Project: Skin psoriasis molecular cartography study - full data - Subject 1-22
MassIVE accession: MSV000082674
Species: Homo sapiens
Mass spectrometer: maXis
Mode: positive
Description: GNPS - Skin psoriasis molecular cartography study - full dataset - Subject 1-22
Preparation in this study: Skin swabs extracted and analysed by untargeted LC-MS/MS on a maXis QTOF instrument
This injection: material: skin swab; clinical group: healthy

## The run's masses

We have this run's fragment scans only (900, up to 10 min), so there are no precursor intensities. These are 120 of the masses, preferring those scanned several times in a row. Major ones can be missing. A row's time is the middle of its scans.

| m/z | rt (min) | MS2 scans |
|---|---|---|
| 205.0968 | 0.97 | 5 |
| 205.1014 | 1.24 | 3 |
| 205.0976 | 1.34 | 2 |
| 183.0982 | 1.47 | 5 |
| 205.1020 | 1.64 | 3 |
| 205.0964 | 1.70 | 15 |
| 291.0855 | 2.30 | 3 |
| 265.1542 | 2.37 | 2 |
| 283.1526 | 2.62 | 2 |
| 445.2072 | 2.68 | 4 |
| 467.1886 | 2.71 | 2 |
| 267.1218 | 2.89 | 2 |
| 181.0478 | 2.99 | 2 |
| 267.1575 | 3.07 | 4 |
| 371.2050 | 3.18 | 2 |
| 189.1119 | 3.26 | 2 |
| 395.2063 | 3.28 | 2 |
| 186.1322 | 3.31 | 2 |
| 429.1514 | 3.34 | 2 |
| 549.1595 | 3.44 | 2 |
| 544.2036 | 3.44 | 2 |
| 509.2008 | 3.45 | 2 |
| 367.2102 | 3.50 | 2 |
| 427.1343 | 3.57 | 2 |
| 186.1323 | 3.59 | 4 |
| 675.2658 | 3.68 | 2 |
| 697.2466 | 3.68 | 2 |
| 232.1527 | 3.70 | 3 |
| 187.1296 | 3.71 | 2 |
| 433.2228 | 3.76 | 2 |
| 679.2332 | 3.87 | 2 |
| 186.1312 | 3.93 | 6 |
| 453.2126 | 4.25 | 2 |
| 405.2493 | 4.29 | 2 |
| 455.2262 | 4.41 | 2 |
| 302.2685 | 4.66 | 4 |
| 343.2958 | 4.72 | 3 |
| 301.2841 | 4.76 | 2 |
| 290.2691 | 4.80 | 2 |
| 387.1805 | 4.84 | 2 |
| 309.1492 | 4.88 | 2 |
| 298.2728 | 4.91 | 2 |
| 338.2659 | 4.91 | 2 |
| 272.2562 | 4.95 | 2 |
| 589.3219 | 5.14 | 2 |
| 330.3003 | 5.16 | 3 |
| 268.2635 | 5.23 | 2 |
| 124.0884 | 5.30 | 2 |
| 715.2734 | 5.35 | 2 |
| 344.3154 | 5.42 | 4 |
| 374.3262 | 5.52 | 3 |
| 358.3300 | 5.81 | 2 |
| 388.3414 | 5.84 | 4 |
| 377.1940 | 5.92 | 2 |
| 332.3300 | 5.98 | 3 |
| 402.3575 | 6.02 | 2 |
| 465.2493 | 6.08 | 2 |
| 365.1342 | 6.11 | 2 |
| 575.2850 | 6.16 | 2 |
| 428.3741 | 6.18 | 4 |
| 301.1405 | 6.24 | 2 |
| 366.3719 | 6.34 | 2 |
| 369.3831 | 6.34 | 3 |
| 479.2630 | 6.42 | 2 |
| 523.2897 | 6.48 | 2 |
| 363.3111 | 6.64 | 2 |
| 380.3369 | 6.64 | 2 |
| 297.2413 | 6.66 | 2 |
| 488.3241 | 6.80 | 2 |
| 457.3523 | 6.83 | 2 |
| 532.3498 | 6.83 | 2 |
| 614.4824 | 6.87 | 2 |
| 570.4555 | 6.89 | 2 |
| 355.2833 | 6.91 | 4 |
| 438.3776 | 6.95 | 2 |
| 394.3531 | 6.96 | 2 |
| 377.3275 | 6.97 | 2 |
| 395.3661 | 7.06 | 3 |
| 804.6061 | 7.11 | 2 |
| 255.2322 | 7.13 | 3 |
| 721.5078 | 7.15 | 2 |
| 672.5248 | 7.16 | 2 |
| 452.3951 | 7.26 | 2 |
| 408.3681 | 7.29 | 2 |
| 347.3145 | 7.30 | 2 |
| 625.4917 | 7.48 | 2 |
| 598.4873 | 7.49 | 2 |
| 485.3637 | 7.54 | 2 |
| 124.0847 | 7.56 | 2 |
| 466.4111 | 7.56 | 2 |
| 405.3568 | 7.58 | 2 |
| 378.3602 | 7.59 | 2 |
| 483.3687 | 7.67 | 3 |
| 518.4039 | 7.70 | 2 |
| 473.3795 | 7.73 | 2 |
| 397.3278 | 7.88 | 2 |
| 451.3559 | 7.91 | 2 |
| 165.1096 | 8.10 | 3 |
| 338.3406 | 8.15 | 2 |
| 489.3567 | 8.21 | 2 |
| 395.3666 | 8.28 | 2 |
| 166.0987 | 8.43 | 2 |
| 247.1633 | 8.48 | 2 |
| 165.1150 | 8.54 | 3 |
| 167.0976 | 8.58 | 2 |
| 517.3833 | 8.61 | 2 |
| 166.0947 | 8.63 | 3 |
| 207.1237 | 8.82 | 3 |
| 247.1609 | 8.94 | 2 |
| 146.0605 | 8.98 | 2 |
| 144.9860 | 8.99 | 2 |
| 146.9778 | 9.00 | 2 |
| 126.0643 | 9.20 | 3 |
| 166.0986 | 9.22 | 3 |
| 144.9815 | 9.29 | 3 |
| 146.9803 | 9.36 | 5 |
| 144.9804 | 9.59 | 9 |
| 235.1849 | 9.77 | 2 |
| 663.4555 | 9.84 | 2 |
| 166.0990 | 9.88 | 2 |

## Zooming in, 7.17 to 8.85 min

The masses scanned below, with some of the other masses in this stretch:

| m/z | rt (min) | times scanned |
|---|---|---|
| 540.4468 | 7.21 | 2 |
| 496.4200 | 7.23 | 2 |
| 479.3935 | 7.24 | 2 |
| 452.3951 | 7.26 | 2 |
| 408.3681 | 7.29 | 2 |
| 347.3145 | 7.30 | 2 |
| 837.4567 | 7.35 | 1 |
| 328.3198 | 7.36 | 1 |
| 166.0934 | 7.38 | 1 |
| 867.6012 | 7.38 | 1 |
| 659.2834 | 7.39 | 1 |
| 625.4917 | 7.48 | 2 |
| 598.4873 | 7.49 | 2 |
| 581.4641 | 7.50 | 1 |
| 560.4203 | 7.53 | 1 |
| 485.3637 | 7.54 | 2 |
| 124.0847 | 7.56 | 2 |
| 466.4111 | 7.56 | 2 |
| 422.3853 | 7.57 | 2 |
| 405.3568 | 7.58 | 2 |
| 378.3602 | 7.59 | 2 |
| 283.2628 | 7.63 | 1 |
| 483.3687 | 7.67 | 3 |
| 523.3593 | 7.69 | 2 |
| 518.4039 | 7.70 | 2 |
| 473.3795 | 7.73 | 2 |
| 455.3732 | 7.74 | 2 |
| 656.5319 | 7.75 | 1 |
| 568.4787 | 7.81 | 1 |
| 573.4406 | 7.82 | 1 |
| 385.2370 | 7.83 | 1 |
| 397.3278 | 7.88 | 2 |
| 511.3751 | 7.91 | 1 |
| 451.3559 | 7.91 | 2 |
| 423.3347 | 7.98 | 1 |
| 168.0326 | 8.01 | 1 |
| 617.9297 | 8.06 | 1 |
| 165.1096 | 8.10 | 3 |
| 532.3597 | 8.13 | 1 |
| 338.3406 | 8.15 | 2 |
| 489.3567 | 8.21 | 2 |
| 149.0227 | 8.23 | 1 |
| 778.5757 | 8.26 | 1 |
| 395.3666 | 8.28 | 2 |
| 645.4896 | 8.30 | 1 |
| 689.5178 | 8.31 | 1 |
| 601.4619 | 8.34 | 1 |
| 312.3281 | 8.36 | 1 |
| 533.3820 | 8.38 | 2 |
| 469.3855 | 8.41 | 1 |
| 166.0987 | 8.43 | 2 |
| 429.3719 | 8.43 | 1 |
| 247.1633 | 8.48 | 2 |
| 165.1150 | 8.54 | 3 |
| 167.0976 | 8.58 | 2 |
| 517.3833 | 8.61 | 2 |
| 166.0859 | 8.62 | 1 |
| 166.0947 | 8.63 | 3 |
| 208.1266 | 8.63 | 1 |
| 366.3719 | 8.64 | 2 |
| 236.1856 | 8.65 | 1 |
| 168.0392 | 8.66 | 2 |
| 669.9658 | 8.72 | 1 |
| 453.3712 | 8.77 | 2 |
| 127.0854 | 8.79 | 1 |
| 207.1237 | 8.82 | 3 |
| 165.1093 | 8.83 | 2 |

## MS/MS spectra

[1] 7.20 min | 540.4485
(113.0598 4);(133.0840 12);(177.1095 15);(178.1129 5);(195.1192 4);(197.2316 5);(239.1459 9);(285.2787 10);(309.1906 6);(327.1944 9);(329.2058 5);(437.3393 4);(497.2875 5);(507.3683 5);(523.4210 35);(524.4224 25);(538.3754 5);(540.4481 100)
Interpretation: Best ion formula, uncertain: C28H62NO8+. Another ion of the same compound would help confirm this.

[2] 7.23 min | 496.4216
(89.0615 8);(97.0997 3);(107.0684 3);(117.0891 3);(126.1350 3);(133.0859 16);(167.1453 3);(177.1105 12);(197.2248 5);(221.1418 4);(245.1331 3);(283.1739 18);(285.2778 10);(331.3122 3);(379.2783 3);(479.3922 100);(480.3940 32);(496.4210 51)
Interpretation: Best ion formula, uncertain: C26H58NO7+. Another ion of the same compound would help confirm this.
Peak formulas, by exact mass:
  496.4210 C26H58NO7+ precursor
  479.3922 C26H55O7+ loss of NH3
  283.1739 C12H27O7+
  197.2248 C14H29+

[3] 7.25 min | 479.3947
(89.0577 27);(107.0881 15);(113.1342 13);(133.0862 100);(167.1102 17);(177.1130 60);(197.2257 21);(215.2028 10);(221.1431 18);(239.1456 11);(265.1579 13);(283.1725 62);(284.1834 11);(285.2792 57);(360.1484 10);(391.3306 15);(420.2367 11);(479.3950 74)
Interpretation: C26H55O7+; most likely C26H54O7 as [M+H]+. No structure assigned. Class: Organooxygen compounds.
Ranked candidates for C26H54O7 [M+H]+:
  3,6,9,12,15,18-Hexaoxadotriacontan-1-ol, CCCCCCCCCCCCCCOCCOCCOCCOCCOCCOCCO, p=0.38
  CCCCCCCCCCCCCCOCOCCCOCCOCCOCCOCCO, p=0.05
  CCCCCCCCCCOCCOCCOCCOCCOCCOCCCCCCO, p=0.05
  CC(C)(C)OCCCCCCCCCCCCOCCOCCOCCOCCOCCO, p=0.05
  CCCCCCCCCCCCCCC(O)COCCOCCOCCOCCOCCO, p=0.03
  none of these, p=0.44
Peak formulas, by exact mass:
  479.3950 C26H55O7+ precursor
  285.2792 C18H37O2+
  197.2257 C14H29+

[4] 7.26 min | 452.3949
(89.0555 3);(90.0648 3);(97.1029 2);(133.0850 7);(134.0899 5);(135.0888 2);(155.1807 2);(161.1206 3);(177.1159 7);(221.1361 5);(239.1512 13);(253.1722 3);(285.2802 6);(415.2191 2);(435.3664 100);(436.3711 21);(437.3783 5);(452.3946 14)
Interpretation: Best ion formula, uncertain: C24H54NO6+. Another ion of the same compound would help confirm this.
Peak formulas, by exact mass:
  452.3946 C24H54NO6+ precursor
  435.3664 C24H51O6+ loss of NH3

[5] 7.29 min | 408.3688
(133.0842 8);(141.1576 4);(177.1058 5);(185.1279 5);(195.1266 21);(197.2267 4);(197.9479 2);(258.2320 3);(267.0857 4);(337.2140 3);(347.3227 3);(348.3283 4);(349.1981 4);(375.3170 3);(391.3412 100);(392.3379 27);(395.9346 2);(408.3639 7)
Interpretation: Best ion formula, uncertain: C22H50NO5+. This scan alone may not settle the call.
Peak formulas, by exact mass:
  408.3639 C22H50NO5+ precursor
  392.3379 C21H46NO5+ loss of CH4
  391.3412 C22H47O5+ loss of NH3
  197.2267 C14H29+

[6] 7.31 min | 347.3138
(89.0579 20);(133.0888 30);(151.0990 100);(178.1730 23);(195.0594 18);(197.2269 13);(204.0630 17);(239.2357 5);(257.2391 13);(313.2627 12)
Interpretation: The ion is C20H43O4+. This scan alone may not settle the call. Much of the strong signal is not assigned to this ion.

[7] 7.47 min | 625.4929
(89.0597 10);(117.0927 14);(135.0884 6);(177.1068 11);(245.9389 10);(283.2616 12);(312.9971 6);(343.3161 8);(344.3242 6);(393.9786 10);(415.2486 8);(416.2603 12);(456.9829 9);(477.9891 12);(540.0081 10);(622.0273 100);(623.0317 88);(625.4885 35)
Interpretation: Fragments with one fitting formula: 89.0597 C4H9O2+. No formula scored well. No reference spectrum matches.

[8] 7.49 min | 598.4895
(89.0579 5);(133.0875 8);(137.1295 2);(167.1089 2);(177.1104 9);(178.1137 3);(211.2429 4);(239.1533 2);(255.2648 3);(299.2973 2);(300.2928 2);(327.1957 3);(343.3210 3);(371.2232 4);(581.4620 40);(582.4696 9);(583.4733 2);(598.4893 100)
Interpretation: Best ion formula, uncertain: C31H68NO9+.
Peak formulas, by exact mass:
  598.4893 C31H68NO9+ precursor
  581.4620 C31H65O9+ loss of NH3
  211.2429 C15H31+

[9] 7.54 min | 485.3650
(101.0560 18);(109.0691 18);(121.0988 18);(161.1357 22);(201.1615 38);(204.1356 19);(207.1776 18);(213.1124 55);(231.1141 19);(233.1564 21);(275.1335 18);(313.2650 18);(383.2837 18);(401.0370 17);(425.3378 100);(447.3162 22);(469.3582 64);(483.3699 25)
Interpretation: The ion is C31H49O4+. This scan alone may not settle the call. Much of the strong signal is not assigned to this ion.

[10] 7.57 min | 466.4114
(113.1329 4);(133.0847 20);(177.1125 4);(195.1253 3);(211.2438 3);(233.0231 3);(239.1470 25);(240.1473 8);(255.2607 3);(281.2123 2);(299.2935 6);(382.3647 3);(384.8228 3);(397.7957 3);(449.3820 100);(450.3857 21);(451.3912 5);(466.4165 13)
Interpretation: [M+NH4]+ of C25H52O6; a weak lead is CCCCCCCCCCCCCCCOCCOCCOCCOCCOCCO or something close to it. Class: Organooxygen compounds.
Peak formulas, by exact mass:
  449.3820 C25H53O6+ loss of NH3
  239.1470 C10H23O6+
  113.1329 C8H17+

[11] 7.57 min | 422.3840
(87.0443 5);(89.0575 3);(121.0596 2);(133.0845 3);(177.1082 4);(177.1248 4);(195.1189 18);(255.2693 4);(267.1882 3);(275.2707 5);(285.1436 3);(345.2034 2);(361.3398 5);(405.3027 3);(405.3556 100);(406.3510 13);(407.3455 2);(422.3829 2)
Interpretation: C23H52NO5+; most likely C23H48O5 as [M+NH4]+. No structure assigned. This scan alone may not settle the call.
Ranked candidates for C23H48O5 [M+NH4]+:
  2-[2-[2-(2-pentadecoxyethoxy)ethoxy]ethoxy]ethanol, CCCCCCCCCCCCCCCOCCOCCOCCOCCO, p=0.24
  none of these, p=0.76
Peak formulas, by exact mass:
  422.3829 C23H52NO5+ precursor
  406.3510 C22H48NO5+ loss of CH4
  405.3556 C23H49O5+ loss of NH3
  87.0443 C4H7O2+

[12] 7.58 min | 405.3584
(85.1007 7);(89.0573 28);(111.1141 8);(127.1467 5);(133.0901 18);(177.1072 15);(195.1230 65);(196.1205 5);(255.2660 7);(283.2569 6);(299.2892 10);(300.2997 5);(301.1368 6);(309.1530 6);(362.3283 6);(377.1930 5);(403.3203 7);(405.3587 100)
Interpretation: Appears at about the same time as scan 11, and together they fit one molecule, C23H48O5, as [M+NH4]+ there and [M+H]+ here. That would make the ion C23H49O5+.

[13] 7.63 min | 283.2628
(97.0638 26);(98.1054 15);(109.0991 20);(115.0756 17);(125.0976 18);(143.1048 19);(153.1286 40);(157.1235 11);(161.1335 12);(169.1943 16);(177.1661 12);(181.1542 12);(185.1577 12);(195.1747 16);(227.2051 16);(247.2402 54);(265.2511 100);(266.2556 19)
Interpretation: The ion is C18H35O2+. Class: Fatty Acyls.
Ranked candidates for C18H34O2 [M+H]+:
  5-tetradecyloxolan-2-one, CCCCCCCCCCCCCCC1CCC(=O)O1, p=0.10
  none of these, p=0.90
Peak formulas, by exact mass:
  265.2511 C18H33O+ loss of H2O
  247.2402 C18H31+ loss of 2 H2O
  195.1747 C13H23O+ loss of C5H12O
  169.1943 C12H25+
  115.0756 C6H11O2+
  97.0638 C6H9O+

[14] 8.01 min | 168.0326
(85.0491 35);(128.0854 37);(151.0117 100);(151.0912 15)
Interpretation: Best ion formula, uncertain: C5H6N5S+.

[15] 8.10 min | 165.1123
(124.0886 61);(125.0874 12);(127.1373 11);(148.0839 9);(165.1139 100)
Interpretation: Best ion formula, uncertain: C8H13N4+. This scan alone may not settle the call.

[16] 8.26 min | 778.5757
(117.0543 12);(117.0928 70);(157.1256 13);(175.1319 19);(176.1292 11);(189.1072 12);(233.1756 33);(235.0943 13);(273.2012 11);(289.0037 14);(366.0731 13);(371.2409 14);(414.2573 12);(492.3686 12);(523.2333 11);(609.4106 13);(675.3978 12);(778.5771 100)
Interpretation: Fragments with one fitting formula: 117.0543 C5H9O3+. No formula scored well. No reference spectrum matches.

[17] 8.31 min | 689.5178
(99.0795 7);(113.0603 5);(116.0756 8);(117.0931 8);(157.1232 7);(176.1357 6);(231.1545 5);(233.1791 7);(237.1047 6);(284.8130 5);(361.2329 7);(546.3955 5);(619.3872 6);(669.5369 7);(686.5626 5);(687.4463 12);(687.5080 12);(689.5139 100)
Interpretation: Best ion formula, uncertain: C36H74NaO10+. Another ion of the same compound would help confirm this.

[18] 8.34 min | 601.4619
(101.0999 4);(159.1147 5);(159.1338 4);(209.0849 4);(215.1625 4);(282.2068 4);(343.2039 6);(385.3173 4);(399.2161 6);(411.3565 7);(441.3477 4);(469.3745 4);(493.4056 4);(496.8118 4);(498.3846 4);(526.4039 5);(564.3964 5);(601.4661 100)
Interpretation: Best ion formula, uncertain: C32H66NaO8+. Another ion of the same compound would help confirm this.

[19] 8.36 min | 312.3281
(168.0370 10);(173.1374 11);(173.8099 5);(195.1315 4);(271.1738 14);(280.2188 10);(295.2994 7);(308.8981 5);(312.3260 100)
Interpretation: Best ion formula, uncertain: C20H42NO+. This scan alone may not settle the call.

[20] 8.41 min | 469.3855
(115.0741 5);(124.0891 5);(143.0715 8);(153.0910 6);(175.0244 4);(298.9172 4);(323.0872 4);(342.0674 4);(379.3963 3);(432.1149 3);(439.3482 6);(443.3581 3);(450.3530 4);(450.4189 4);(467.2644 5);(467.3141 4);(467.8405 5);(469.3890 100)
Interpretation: Best ion formula, uncertain: C26H54NaO5+. Another ion of the same compound would help confirm this.

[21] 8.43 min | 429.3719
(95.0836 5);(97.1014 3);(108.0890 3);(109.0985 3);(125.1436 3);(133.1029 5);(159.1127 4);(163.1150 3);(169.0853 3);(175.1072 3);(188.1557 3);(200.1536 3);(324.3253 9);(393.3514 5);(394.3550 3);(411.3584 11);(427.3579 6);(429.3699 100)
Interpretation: The ion is C29H49O2+.

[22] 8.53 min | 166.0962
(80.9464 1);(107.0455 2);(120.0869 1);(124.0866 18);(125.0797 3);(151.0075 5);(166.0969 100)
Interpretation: C8H12N3O+; most likely C8H11N3O as [M+H]+. No structure assigned. This scan alone may not settle the call.
Ranked candidates for C8H11N3O [M+H]+:
  N-(4,6-dimethylpyrimidin-2-yl)acetamide, CC(=O)Nc1nc(C)cc(C)n1, p=0.12
  none of these, p=0.88
Peak formulas, by exact mass:
  166.0969 C8H12N3O+ precursor
  124.0866 C6H10N3+ loss of C2H2O

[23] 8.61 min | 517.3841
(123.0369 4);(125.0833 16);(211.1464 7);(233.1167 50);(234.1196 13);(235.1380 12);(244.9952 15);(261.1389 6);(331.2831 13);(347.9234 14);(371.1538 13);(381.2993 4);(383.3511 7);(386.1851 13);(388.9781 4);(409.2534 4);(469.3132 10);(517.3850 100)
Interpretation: The ion is C30H54NaO5+. This scan alone may not settle the call.

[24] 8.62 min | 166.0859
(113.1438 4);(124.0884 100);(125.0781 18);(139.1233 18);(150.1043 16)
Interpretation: The ion is C9H12NO2+.

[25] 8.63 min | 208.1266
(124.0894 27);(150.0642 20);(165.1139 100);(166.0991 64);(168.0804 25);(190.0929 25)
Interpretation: Best ion formula, uncertain: C10H15N4O+. What was isolated is the M+1 isotope of that ion.

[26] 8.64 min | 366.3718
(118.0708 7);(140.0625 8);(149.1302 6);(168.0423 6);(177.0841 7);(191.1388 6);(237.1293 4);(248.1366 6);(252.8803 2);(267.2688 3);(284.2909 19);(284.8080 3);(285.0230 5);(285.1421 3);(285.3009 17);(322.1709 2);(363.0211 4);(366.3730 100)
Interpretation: Best ion formula, uncertain: C24H48NO+. This scan alone may not settle the call.

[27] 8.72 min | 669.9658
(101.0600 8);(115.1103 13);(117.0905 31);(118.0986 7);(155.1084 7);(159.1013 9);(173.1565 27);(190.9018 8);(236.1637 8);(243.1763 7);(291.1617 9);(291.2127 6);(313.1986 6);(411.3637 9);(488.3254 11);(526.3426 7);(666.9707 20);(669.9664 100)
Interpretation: Fragments with one fitting formula: 118.0986 C4H12N3O+. No formula scored well. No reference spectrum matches.

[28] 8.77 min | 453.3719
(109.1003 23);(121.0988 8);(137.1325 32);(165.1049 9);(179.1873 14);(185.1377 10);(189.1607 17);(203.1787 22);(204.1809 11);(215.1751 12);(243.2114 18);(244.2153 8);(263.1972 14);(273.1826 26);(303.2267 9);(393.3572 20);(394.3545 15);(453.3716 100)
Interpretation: The ion is C31H49O2+.

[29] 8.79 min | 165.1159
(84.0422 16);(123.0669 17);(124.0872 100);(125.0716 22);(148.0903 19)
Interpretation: Precursor loses NH3 to 148.0903. No formula scored well. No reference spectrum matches.

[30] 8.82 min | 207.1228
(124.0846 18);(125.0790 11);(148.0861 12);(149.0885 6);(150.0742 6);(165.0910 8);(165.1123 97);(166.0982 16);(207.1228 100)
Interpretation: C10H15N4O+; most likely C10H14N4O as [M+H]+. No structure assigned.
Peak formulas, by exact mass:
  207.1228 C10H15N4O+ precursor
  166.0982 C8H12N3O+ loss of C2H3N
  165.1123 C8H13N4+ loss of C2H2O
  148.0861 C8H10N3+ loss of C2H5NO

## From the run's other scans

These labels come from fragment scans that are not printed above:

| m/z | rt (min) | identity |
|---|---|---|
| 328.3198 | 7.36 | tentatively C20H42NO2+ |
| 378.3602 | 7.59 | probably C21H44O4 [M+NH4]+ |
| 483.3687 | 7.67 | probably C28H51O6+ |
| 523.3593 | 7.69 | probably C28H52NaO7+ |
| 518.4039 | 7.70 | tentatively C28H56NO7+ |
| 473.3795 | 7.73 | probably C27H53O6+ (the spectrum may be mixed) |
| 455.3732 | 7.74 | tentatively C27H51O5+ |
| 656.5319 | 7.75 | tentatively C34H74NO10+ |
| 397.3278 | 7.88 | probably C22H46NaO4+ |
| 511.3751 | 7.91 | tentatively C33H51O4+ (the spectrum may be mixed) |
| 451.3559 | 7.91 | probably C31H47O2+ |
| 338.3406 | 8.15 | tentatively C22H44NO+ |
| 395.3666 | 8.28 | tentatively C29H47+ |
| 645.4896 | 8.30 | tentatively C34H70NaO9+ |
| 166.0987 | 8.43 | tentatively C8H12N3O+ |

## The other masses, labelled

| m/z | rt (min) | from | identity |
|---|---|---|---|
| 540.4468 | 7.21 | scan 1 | tentatively C28H62NO8+, in a PEG-type series, so probably a contaminant |
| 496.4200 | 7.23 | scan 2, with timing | probably [M+NH4]+ of the molecule that gives 479.3935 (C26H54O7), in a PEG-type series, so probably a contaminant |
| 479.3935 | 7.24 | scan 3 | probably C26H54O7 [M+H]+, in a PEG-type series, so probably a contaminant |
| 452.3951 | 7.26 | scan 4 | tentatively C24H54NO6+, in a PEG-type series, so probably a contaminant |
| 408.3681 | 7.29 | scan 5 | tentatively C22H50NO5+, in a PEG-type series, so probably a contaminant |
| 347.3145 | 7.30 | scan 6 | probably C20H43O4+ (the spectrum may be mixed) |
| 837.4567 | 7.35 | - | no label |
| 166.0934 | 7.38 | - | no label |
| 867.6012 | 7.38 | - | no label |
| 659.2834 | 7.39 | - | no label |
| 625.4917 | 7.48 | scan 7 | no label |
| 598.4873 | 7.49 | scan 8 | tentatively C31H68NO9+ |
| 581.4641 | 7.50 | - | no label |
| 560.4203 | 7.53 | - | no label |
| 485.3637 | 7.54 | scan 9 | probably C31H49O4+ (the spectrum may be mixed) |
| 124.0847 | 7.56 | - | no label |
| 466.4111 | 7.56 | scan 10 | tentatively CCCCCCCCCCCCCCCOCCOCCOCCOCCOCCO or an isomer, C25H52O6 [M+NH4]+, usually a lab contaminant |
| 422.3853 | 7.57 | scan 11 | probably C23H48O5 [M+NH4]+ |
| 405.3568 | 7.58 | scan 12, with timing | probably [M+H]+ of the molecule that gives 422.3853 (C23H48O5) |
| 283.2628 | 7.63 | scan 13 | C18H35O2+ |
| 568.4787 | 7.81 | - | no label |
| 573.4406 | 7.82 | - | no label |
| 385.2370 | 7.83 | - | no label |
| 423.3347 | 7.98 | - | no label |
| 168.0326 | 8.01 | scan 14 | tentatively C5H6N5S+ |
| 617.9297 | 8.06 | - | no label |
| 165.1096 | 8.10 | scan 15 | tentatively C8H13N4+ |
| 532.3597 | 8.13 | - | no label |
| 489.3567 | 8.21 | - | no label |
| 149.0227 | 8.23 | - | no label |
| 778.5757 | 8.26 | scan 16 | no label |
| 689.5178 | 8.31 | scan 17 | tentatively C36H74NaO10+ |
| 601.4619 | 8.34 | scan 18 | tentatively C32H66NaO8+ |
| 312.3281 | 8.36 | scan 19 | tentatively C20H42NO+ |
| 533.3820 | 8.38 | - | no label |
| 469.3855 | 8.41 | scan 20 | tentatively C26H54NaO5+ |
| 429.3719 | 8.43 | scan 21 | probably C29H49O2+ |
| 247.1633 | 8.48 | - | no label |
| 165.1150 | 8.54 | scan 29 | no label |
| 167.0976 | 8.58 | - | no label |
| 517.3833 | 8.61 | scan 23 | probably C30H54NaO5+ |
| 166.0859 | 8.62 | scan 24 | C9H12NO2+ |
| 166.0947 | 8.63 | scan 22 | probably C8H11N3O [M+H]+ |
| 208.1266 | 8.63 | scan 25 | perhaps an isotope peak of C10H15N4O+ |
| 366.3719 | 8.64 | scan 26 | tentatively C24H48NO+ |
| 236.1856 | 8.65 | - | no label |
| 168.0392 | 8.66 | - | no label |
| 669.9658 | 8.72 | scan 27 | no label |
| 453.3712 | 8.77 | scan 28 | probably C31H49O2+ |
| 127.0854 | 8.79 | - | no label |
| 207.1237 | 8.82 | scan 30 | probably C10H14N4O [M+H]+ |
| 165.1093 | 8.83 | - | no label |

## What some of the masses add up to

- At 7.24 min, 2 masses probably come from one molecule, C26H54O7, in a PEG-type series, so probably a contaminant: 479.3935 [M+H]+ and 496.4200 [M+NH4]+.
- At 7.57 min, 2 masses probably come from one molecule, C23H48O5: 422.3853 [M+NH4]+ and 405.3568 [M+H]+.